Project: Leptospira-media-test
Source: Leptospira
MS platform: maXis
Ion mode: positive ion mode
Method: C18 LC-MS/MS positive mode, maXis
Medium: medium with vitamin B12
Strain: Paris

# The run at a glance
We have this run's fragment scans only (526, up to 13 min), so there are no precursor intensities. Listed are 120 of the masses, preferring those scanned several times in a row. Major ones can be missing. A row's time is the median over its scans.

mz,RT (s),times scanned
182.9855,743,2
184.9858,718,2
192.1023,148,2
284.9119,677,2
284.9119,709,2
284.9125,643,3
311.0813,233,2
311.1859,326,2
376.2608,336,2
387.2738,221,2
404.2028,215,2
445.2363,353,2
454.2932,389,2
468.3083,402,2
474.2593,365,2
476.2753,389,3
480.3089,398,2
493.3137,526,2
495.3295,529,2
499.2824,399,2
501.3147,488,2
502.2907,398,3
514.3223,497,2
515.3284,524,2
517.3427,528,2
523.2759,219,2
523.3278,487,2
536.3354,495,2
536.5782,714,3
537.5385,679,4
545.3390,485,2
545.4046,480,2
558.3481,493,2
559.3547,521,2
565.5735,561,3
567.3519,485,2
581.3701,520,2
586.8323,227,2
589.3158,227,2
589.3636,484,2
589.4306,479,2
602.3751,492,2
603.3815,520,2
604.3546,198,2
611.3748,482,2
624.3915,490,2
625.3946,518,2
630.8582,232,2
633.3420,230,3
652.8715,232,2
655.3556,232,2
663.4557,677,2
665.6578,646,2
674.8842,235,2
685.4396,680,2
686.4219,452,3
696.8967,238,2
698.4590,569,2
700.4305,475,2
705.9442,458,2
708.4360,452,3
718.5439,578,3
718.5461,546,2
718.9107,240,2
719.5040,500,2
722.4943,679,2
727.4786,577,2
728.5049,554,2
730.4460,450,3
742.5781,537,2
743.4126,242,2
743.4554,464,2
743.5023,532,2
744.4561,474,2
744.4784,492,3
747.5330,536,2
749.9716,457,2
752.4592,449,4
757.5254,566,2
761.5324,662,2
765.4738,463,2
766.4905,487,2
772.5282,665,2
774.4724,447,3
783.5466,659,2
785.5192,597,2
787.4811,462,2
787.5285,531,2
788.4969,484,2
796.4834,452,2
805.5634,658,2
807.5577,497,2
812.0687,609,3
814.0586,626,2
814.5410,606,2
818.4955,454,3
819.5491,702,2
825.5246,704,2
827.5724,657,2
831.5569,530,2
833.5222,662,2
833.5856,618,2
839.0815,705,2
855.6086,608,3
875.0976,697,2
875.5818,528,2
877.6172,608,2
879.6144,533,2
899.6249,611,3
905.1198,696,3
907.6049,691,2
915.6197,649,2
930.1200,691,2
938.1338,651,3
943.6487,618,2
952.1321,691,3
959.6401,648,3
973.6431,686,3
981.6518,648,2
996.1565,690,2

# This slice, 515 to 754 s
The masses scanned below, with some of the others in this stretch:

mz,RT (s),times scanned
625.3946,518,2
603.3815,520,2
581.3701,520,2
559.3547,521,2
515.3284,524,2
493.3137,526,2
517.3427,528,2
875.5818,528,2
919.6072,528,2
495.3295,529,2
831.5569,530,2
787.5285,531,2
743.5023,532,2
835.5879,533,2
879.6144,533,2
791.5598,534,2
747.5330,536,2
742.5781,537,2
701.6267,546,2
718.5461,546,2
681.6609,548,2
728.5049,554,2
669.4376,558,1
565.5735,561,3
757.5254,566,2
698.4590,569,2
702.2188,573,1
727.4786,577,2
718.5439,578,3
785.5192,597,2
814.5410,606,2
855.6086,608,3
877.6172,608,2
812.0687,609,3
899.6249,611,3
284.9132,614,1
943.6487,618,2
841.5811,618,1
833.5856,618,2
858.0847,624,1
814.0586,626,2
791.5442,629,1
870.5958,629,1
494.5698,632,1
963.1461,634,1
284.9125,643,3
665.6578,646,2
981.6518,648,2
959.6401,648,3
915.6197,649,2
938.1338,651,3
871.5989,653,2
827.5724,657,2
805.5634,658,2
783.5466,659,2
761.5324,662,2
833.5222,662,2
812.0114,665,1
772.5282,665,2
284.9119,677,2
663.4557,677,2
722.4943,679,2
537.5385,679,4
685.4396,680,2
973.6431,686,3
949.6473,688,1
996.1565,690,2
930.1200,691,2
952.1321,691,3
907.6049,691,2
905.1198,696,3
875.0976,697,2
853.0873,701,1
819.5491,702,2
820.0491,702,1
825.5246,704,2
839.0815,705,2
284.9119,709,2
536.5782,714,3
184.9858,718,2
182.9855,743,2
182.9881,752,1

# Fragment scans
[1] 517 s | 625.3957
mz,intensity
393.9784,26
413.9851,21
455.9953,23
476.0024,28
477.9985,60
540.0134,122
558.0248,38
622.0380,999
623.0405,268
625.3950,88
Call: Ion formula probably C34H57O10+. This spectrum alone may not be enough to confirm it. Much of the strong signal is not assigned to this ion.

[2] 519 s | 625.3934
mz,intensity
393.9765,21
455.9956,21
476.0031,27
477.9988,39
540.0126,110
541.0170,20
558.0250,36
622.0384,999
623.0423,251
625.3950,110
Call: Ion formula probably C34H57O10+. This spectrum alone may not be enough to confirm it. Much of the strong signal is not assigned to this ion.

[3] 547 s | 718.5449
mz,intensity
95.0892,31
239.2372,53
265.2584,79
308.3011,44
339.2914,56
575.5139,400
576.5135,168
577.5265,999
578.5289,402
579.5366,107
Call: Ion formula C39H77NO8P+; adduct and structure open. (p = 0.99). Class: Glycerophospholipids.
Peak formulas, by exact mass:
  239.2372 C16H31O+
  575.5139 C34H72O4P+
  576.5135 C33H71NO4P+
  579.5366 C37H71O4+

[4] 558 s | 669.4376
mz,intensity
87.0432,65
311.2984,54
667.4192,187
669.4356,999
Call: Ion formula probably C40H61O8+.

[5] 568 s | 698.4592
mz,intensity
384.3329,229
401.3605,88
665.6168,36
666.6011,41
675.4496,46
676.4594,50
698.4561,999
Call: Reads as siloxane background ion. A better scan would help confirm this. (p = 0.92)

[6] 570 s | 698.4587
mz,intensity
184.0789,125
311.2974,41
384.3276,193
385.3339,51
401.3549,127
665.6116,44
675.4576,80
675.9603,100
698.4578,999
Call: Reads as siloxane background ion. A better scan would help confirm this. (p = 0.90)

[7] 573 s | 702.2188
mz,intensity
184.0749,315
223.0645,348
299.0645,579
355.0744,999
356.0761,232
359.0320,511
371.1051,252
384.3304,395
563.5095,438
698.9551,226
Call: Reads as siloxane background ion. A better scan would help confirm this. (p = 0.93)

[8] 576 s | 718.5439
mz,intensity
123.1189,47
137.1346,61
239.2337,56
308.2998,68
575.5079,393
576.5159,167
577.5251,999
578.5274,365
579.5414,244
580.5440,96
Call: Ion formula C39H77NO8P+; adduct and structure open. A better scan would help confirm this.

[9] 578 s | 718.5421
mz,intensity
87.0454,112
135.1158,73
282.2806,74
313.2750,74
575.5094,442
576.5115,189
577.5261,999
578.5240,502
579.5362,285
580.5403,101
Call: Ion formula C39H77NO8P+; adduct and structure open.

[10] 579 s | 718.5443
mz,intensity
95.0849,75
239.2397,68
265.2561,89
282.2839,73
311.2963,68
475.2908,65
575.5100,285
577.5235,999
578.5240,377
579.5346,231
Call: Ion formula C39H77NO8P+; adduct and structure open.

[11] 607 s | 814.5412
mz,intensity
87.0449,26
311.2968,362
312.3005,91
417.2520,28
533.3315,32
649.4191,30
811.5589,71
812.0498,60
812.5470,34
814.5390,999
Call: By mass alone: 87.0449 C4H7O2+.

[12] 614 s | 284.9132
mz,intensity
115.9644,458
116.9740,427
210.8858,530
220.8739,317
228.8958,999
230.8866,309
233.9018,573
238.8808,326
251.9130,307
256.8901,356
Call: Reads as inorganic or metal-containing ion. (p = 0.80)

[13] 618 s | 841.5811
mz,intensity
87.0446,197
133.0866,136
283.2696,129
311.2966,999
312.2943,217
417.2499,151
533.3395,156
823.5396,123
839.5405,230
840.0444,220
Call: By mass alone: 87.0446 C4H7O2+.

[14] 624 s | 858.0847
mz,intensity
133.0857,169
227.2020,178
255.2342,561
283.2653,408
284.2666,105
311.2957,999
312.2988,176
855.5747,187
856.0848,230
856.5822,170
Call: Unassigned.

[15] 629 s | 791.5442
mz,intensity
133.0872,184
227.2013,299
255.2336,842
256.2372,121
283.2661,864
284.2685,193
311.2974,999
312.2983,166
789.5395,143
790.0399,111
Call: No confident match or formula.

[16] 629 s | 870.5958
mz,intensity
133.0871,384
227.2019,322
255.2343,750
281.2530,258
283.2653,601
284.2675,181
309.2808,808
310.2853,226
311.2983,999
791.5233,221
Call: No annotation.

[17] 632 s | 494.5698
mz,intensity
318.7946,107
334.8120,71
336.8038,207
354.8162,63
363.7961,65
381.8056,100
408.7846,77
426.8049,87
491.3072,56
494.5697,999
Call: Reads as inorganic or metal-containing ion. (p = 0.80)

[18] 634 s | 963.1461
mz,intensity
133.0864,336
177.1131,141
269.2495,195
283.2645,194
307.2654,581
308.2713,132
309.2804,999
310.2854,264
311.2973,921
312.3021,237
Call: No confident match or formula.

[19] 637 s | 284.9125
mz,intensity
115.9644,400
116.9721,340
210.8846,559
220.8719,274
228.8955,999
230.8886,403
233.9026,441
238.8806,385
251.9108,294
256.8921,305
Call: Reads as inorganic or metal-containing ion. (p = 0.80)

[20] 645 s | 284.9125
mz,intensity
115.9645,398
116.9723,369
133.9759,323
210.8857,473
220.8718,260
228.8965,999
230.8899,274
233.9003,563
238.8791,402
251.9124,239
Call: Reads as inorganic or metal-containing ion. (p = 0.80)

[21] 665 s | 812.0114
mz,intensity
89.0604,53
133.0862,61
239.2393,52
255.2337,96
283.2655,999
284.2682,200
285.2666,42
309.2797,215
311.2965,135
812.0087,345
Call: By mass alone: 89.0604 C4H9O2+.

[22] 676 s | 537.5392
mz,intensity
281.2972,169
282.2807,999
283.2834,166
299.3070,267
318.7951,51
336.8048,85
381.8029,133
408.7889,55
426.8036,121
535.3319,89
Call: Tentatively N-[2-(hexadecanoylamino)ethyl]hexadecanamide, CCCCCCCCCCCCCCCC(=O)NCCNC(=O)CCCCCCCCCCCCCCC or a related isomer (C34H68N2O2, [M+H]+). (p = 0.66). Class: Fatty Acyls.
Peak formulas, by exact mass:
  282.2807 C18H36NO+
  299.3070 C18H39N2O+

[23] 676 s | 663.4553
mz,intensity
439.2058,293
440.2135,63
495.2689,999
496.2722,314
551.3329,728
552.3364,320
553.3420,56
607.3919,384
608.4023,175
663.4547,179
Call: Ion formula C42H64O4P+; adduct and structure open.

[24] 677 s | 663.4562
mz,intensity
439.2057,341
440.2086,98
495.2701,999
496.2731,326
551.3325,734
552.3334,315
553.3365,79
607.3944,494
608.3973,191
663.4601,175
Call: Ion formula C42H64O4P+; adduct and structure open.

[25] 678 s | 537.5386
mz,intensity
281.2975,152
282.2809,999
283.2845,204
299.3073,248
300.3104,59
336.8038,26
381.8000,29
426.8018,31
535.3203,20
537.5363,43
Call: Ion formula C34H69N2O2+; adduct and structure open. A better scan would help confirm this.

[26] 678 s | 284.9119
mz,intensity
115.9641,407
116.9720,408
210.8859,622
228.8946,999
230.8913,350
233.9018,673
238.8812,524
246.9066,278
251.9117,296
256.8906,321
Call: Reads as inorganic or metal-containing ion. (p = 0.80)

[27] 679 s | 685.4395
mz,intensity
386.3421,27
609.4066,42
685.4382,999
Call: [M+Na]+ of C42H63O4P; best candidate, uncertain: Tris(2,4-di-tert-butylphenyl)phosphate, CC(C)(C)c1ccc(OP(=O)(Oc2ccc(C(C)(C)C)cc2C(C)(C)C)Oc2ccc(C(C)(C)C)cc2C(C)(C)C)c(C(C)(C)C)c1. This ion alone may not settle the call. (p = 0.69)

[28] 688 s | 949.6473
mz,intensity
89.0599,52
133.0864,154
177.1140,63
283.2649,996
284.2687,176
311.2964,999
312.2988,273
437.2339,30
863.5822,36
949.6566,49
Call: By mass alone: 89.0599 C4H9O2+.

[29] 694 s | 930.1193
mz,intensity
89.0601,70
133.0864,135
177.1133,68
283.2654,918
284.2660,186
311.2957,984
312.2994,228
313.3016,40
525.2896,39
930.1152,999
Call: By mass alone: 89.0601 C4H9O2+.

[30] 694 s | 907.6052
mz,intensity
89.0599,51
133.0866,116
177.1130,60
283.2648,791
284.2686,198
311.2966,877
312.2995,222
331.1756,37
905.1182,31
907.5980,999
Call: By mass alone: 89.0599 C4H9O2+.

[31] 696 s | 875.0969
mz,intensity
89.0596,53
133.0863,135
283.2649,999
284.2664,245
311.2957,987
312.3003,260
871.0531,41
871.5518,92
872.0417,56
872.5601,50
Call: By mass alone: 89.0596 C4H9O2+.

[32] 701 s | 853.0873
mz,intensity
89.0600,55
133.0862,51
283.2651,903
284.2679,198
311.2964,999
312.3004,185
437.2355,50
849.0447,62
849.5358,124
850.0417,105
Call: By mass alone: 89.0600 C4H9O2+.

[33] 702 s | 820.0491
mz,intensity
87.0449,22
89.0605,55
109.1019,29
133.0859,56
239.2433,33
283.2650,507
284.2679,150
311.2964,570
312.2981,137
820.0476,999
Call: By mass alone: 109.1019 C8H13+, 89.0605 C4H9O2+.

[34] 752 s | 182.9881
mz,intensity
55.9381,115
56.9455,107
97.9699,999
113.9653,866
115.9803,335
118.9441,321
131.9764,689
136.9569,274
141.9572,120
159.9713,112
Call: Reads as inorganic or metal-containing ion. (p = 0.80)

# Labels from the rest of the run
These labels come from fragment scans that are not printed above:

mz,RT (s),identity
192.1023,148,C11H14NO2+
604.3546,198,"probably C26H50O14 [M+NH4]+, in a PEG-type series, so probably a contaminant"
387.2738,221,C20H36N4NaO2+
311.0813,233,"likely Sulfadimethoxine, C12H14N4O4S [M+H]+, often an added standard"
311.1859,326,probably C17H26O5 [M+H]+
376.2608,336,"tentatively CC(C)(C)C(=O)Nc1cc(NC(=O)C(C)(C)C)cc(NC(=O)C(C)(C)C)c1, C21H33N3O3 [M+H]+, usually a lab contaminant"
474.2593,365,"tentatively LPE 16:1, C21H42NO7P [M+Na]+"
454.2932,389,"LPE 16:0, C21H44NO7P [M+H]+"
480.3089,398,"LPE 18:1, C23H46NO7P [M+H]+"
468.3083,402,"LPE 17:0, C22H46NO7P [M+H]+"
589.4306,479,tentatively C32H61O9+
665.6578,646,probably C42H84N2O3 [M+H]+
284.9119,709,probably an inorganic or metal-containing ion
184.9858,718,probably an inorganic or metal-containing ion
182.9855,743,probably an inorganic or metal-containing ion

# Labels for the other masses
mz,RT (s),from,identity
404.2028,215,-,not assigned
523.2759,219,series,"likely a PEG-type polymer or detergent, one of a series with steps of C2H4O"
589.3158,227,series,"likely a PEG-type polymer or detergent, one of a series with steps of C2H4O"
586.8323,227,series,"likely a PEG-type polymer or detergent, one of a series with steps of C2H4O"
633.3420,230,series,"likely a PEG-type polymer or detergent, one of a series with steps of C2H4O"
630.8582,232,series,"likely a PEG-type polymer or detergent, one of a series with steps of C2H4O"
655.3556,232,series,"likely a PEG-type polymer or detergent, one of a series with steps of C2H4O"
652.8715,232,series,"likely a PEG-type polymer or detergent, one of a series with steps of C2H4O"
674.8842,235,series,"likely a PEG-type polymer or detergent, one of a series with steps of C2H4O"
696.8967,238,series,"likely a PEG-type polymer or detergent, one of a series with steps of C2H4O"
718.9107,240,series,"likely a PEG-type polymer or detergent, one of a series with steps of C2H4O"
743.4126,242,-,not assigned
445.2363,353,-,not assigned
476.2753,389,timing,probably [M+Na]+ of the molecule that gives 454.2932 (LPE 16:0)
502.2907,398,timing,probably [M+Na]+ of the molecule that gives 480.3089 (LPE 18:1)
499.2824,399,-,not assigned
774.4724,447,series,"likely a PEG-type polymer or detergent, one of a series with steps of C2H4O"
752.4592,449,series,"likely a PEG-type polymer or detergent, one of a series with steps of C2H4O"
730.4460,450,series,"likely a PEG-type polymer or detergent, one of a series with steps of C2H4O"
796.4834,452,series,"likely a PEG-type polymer or detergent, one of a series with steps of C2H4O"
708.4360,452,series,"likely a PEG-type polymer or detergent, one of a series with steps of C2H4O"
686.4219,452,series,"likely a PEG-type polymer or detergent, one of a series with steps of C2H4O"
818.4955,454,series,"likely a PEG-type polymer or detergent, one of a series with steps of C2H4O"
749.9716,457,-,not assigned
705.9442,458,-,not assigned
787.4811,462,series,"likely a PEG-type polymer or detergent, one of a series with steps of C2H4O"
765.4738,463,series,"likely a PEG-type polymer or detergent, one of a series with steps of C2H4O"
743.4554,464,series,"likely a PEG-type polymer or detergent, one of a series with steps of C2H4O"
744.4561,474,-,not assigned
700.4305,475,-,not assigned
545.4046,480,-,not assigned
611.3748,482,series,"likely a PEG-type polymer or detergent, one of a series with steps of C2H4O"
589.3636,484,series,"likely a PEG-type polymer or detergent, one of a series with steps of C2H4O"
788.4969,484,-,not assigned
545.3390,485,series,"likely a PEG-type polymer or detergent, one of a series with steps of C2H4O"
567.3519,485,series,"likely a PEG-type polymer or detergent, one of a series with steps of C2H4O"
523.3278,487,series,"likely a PEG-type polymer or detergent, one of a series with steps of C2H4O"
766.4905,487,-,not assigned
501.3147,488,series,"likely a PEG-type polymer or detergent, one of a series with steps of C2H4O"
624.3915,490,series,"likely a PEG-type polymer or detergent, one of a series with steps of C2H4O"
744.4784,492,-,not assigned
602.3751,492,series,"likely a PEG-type polymer or detergent, one of a series with steps of C2H4O"
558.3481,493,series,"likely a PEG-type polymer or detergent, one of a series with steps of C2H4O"
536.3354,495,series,"likely a PEG-type polymer or detergent, one of a series with steps of C2H4O"
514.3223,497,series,"likely a PEG-type polymer or detergent, one of a series with steps of C2H4O"
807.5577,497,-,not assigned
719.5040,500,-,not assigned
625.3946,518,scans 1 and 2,"tentatively C34H57O10+ (the spectrum may be mixed), in a PEG-type series, so probably a contaminant"
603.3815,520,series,"likely a PEG-type polymer or detergent, one of a series with steps of C2H4O"
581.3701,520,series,"likely a PEG-type polymer or detergent, one of a series with steps of C2H4O"
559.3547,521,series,"likely a PEG-type polymer or detergent, one of a series with steps of C2H4O"
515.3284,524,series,"likely a PEG-type polymer or detergent, one of a series with steps of C2H4O"
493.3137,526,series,"likely a PEG-type polymer or detergent, one of a series with steps of C2H4O"
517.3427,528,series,"likely a PEG-type polymer or detergent, one of a series with steps of C2H4O"
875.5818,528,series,"likely a PEG-type polymer or detergent, one of a series with steps of C2H4O"
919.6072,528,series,"likely a PEG-type polymer or detergent, one of a series with steps of C2H4O"
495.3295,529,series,"likely a PEG-type polymer or detergent, one of a series with steps of C2H4O"
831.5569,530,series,"likely a PEG-type polymer or detergent, one of a series with steps of C2H4O"
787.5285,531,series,"likely a PEG-type polymer or detergent, one of a series with steps of C2H4O"
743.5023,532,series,"likely a PEG-type polymer or detergent, one of a series with steps of C2H4O"
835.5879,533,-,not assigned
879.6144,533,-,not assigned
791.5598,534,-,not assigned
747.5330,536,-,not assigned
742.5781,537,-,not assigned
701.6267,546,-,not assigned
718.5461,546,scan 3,C39H77NO8P+
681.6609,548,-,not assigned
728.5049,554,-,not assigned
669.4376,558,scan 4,tentatively C40H61O8+
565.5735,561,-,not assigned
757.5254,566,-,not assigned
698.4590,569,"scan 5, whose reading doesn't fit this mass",not assigned
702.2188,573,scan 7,probably a siloxane background ion
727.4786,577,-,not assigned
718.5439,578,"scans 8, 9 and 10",probably C39H77NO8P+
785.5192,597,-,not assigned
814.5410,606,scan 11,not assigned
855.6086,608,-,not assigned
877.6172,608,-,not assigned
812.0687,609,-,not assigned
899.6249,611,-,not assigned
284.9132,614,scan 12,probably an inorganic or metal-containing ion
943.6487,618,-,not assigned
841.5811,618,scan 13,not assigned
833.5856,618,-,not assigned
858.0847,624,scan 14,not assigned
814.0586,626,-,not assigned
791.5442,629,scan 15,not assigned
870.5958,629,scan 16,not assigned
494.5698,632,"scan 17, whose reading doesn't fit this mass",not assigned
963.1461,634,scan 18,not assigned
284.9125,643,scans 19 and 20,probably an inorganic or metal-containing ion
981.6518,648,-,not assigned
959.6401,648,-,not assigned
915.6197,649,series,"likely a PEG-type polymer or detergent, one of a series with steps of C2H4O"
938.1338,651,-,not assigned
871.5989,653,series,"likely a PEG-type polymer or detergent, one of a series with steps of C2H4O"
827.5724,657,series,"likely a PEG-type polymer or detergent, one of a series with steps of C2H4O"
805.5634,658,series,"likely a PEG-type polymer or detergent, one of a series with steps of C2H4O"
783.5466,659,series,"likely a PEG-type polymer or detergent, one of a series with steps of C2H4O"
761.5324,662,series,"likely a PEG-type polymer or detergent, one of a series with steps of C2H4O"
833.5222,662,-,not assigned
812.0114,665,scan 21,not assigned
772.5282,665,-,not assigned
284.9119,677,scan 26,probably an inorganic or metal-containing ion
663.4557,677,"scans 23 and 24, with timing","probably [M+H]+ of the molecule that gives 685.4396 (tentatively Tris(2,4-di-tert-butylphenyl)phosphate), usually a lab contaminant"
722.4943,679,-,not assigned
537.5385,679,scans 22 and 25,"tentatively N-[2-(hexadecanoylamino)ethyl]hexadecanamide or an isomer, C34H68N2O2 [M+H]+, usually a lab contaminant"
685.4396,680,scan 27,"tentatively Tris(2,4-di-tert-butylphenyl)phosphate, C42H63O4P [M+Na]+, usually a lab contaminant"
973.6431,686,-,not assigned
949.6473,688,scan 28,not assigned
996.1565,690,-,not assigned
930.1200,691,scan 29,not assigned
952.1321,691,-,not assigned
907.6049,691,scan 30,not assigned
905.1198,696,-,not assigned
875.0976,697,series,"likely a PEG-type polymer or detergent, one of a series with steps of C2H4O"
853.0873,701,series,"likely a PEG-type polymer or detergent, one of a series with steps of C2H4O"
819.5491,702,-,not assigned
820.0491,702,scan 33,not assigned
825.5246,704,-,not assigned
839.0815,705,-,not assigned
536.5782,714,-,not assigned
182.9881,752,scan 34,probably an inorganic or metal-containing ion

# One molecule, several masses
- At 389 s, 2 masses probably come from one molecule, LPE 16:0 (C21H44NO7P): 454.2932 [M+H]+ and 476.2753 [M+Na]+.
- At 398 s, 2 masses probably come from one molecule, LPE 18:1 (C23H46NO7P): 480.3089 [M+H]+ and 502.2907 [M+Na]+.
- At 680 s, 2 masses probably come from one molecule, tentatively Tris(2,4-di-tert-butylphenyl)phosphate (C42H63O4P), usually a lab contaminant: 685.4396 [M+Na]+ and 663.4557 [M+H]+.